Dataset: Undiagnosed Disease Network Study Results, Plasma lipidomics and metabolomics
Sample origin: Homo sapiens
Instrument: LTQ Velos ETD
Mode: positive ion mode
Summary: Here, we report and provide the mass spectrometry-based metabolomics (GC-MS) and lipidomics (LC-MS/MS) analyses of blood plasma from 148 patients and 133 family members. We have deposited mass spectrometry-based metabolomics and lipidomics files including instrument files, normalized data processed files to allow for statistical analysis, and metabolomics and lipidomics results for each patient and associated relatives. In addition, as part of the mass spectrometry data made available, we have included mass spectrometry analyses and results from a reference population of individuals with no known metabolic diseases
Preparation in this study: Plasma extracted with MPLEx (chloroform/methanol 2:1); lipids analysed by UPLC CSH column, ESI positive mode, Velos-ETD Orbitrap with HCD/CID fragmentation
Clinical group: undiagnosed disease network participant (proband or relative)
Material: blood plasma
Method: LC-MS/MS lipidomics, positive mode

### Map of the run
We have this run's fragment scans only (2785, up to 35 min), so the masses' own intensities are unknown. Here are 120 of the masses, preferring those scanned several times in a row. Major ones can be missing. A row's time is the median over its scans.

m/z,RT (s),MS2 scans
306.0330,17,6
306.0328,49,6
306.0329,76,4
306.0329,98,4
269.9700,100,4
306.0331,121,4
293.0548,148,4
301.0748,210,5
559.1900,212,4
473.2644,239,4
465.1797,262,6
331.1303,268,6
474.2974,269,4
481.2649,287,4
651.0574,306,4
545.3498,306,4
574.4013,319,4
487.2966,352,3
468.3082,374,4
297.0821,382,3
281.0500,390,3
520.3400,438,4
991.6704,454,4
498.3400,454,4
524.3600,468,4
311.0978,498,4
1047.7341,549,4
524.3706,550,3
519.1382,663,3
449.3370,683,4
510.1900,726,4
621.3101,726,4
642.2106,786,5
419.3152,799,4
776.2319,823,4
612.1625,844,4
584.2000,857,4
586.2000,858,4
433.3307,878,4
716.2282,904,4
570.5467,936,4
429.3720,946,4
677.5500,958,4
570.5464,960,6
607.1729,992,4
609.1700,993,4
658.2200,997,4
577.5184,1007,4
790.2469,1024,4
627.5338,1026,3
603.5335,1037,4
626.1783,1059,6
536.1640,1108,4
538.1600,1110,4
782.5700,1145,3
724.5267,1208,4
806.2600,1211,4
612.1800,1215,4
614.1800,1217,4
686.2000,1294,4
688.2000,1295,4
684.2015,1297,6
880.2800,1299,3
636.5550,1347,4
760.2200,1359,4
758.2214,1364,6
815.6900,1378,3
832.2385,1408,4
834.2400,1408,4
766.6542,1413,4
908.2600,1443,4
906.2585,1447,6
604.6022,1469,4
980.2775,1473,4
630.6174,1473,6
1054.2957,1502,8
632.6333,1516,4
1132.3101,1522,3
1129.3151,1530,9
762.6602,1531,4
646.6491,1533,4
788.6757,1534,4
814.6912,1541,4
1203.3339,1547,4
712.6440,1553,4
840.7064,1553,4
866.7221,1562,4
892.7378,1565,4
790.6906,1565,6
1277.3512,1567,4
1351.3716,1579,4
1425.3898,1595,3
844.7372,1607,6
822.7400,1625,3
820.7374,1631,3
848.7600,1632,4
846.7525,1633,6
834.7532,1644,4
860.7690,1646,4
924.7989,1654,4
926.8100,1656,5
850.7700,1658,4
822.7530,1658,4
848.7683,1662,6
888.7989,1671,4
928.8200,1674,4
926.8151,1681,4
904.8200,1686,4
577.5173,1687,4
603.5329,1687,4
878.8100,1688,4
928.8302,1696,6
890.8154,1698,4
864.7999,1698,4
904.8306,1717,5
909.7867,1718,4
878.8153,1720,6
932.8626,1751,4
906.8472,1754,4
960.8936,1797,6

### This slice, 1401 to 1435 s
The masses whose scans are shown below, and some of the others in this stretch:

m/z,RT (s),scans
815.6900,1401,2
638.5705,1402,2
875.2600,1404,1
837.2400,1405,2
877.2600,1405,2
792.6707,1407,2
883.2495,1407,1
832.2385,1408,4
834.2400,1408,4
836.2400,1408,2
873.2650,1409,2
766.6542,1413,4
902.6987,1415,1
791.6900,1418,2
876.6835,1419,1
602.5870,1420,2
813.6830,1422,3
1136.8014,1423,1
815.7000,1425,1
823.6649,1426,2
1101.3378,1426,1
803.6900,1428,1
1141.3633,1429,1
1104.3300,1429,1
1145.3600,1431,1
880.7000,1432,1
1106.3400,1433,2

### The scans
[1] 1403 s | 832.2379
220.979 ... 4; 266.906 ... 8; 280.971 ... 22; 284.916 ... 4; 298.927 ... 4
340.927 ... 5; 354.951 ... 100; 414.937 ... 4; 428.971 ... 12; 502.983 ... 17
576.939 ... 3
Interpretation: Reads as siloxane background ion. A better scan would help confirm this.

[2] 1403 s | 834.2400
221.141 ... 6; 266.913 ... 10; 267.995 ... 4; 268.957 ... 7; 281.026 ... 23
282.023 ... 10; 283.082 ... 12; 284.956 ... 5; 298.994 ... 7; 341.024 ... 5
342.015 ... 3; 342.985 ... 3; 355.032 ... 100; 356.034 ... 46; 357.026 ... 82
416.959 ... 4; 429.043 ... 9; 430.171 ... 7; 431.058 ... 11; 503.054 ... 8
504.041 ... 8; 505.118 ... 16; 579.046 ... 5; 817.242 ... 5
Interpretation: Reads as siloxane background ion. A better scan would help confirm this.

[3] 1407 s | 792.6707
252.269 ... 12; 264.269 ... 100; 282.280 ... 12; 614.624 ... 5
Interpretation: Likely the lipid HexCer 42:2;O2 (C48H91NO8, [M+H-H2O]+).
Peak assignments: 614.624: C42H80NO+; 282.280: C18H36NO+; 264.269: C18H34N+; 252.269: C17H34N+

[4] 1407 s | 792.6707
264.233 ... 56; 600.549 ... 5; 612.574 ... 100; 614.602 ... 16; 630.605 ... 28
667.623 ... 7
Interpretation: Likely the lipid HexCer 42:2;O2 (C48H91NO8, [M+H-H2O]+). A better scan would help confirm this.
Peak assignments: 667.623: C42H83O5+; 630.605: C38H80NO5+; 614.602: C42H78O2+•; 612.574: C41H74NO2+; 264.233: C17H30NO+

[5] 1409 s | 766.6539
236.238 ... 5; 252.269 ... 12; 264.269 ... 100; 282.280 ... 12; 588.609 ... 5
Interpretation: Likely formula C46H89NO8 ([M+H-H2O]+, ion C46H88NO7+). Likely class: Sphingolipids.
Peak assignments: 588.609: C40H78NO+; 282.280: C18H36NO+; 264.269: C18H34N+; 252.269: C17H34N+; 236.238: C16H30N+

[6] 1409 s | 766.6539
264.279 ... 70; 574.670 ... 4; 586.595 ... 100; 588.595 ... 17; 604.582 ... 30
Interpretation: The ion is C46H88NO7+. A better scan would help confirm this.

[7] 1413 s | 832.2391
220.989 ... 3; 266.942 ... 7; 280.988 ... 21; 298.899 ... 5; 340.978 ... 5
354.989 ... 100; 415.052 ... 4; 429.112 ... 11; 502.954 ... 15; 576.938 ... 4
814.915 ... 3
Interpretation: Reads as siloxane background ion. A better scan would help confirm this.

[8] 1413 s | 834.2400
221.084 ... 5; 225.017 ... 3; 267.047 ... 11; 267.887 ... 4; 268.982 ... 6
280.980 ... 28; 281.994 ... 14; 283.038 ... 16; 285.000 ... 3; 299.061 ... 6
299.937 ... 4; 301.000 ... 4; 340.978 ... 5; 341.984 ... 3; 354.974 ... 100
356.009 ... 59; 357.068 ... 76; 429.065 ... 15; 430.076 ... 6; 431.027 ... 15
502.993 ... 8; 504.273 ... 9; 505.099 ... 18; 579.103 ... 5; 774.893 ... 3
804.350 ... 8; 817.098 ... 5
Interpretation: Reads as siloxane background ion. A better scan would help confirm this.

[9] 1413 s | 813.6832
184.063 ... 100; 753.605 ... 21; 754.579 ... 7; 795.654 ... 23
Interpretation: Likely the lipid SM 42:2;O2 (C47H93N2O6P, [M+H]+). A better scan would help confirm this.
Peak assignments: 753.605: C44H84NO6P+•; 184.063: C11H8N2O+•

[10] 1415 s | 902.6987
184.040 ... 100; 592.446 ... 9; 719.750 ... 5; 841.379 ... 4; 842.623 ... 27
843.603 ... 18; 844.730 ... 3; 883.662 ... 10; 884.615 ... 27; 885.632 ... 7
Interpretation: Likely the lipid PC O-46:7 (C54H96NO7P, [M+H]+). A better scan would help confirm this.
Peak assignments: 184.040: C11H6NO2+

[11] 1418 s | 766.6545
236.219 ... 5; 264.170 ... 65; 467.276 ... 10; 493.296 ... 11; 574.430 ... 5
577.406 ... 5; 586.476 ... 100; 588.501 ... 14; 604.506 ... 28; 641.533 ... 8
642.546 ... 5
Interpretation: The ion is C46H88NO7+. A better scan would help confirm this.

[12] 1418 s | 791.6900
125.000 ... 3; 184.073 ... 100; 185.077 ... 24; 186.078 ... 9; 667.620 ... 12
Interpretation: A weak lead: PE-Cer 43:0;O2, C45H93N2O6P, [M+H]+. The selected precursor is its M+2 isotope peak.

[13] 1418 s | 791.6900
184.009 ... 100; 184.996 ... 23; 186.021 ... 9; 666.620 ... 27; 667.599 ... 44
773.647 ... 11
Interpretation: Best ion formula, uncertain: C45H94N2O6P+. The selected precursor is its M+2 isotope peak.

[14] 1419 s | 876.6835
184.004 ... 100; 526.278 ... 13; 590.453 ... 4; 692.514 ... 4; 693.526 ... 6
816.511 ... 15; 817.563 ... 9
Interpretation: Likely formula C52H94NO7P ([M+H]+, ion C52H95NO7P+). A better scan would help confirm this.
Peak assignments: 590.453: C32H65NO6P+

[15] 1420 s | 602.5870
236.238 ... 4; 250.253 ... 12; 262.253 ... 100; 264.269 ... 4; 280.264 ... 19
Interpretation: The ion is C40H76NO2+. Likely class: Fatty Acyls.
Peak assignments: 280.264: C18H34NO+; 262.253: C18H32N+; 250.253: C17H32N+

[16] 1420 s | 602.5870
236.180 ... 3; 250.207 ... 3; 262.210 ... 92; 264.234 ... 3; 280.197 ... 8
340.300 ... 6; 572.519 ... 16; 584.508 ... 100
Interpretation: The ion is C40H76NO2+. A better scan would help confirm this. Much of the strong signal is not assigned to this ion.

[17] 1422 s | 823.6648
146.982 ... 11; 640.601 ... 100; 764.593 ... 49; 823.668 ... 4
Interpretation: Likely formula C46H93N2O6P ([M+Na]+, ion C46H93N2NaO6P+). Likely class: Sphingolipids.
Peak assignments: 823.668: precursor; 764.593: C43H84NNaO6P+ (C3H9N lost); 146.982: C2H5NaO4P+

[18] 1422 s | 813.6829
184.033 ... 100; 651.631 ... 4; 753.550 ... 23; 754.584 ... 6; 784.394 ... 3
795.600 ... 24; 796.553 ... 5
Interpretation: Best ion formula, uncertain: C47H94N2O6P+. A better scan would help confirm this.

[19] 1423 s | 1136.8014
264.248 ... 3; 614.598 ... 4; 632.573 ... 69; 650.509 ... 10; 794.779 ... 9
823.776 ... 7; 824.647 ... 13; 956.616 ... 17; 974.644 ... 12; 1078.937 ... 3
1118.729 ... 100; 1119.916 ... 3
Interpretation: Best ion formula, uncertain: C60H114NO18+. A better scan would help confirm this. Much of the strong signal is not assigned to this ion.

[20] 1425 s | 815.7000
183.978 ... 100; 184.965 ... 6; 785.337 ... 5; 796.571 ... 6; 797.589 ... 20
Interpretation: Best ion formula, uncertain: C47H96N2O6P+.

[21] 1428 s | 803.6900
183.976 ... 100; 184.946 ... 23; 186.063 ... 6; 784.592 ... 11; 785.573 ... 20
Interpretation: Best ion formula, uncertain: C46H94N2O6P+. The selected precursor is its M+2 isotope peak.

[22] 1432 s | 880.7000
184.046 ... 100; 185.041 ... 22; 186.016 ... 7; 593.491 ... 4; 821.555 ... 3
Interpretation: Best ion formula, uncertain: C52H97NO7P+. The selected precursor is its M+2 isotope peak.

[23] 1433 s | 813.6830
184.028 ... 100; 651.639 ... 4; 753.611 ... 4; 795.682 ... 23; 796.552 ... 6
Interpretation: Likely formula C47H93N2O6P ([M+H]+, ion C47H94N2O6P+). Likely class: Sphingolipids. A better scan would help confirm this.

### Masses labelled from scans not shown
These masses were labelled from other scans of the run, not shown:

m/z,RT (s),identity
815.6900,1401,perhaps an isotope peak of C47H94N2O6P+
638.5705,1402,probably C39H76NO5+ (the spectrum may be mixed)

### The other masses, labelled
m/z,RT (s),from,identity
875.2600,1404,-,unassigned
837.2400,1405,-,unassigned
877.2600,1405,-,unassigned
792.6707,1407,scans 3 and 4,"likely HexCer 42:2;O2, C48H91NO8 [M+H-H2O]+"
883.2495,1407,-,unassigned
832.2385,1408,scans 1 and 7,probably a siloxane background ion
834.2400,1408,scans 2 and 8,probably a siloxane background ion
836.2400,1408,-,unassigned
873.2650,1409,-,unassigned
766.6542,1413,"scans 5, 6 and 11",probably C46H89NO8 [M+H-H2O]+
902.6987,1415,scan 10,"likely PC O-46:7, C54H96NO7P [M+H]+"
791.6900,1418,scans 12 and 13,perhaps an isotope peak of C45H94N2O6P+
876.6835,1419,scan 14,probably C52H94NO7P [M+H]+
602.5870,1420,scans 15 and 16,C40H76NO2+
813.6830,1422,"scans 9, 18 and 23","likely SM 42:2;O2, C47H93N2O6P [M+H]+"
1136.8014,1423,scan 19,tentatively C60H114NO18+ (the spectrum may be mixed)
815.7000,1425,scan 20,tentatively C47H96N2O6P+
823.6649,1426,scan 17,probably C46H93N2O6P [M+Na]+
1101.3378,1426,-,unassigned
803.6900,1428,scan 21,perhaps an isotope peak of C46H94N2O6P+
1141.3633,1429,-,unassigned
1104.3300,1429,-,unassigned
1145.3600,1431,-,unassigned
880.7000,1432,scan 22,perhaps an isotope peak of C52H97NO7P+
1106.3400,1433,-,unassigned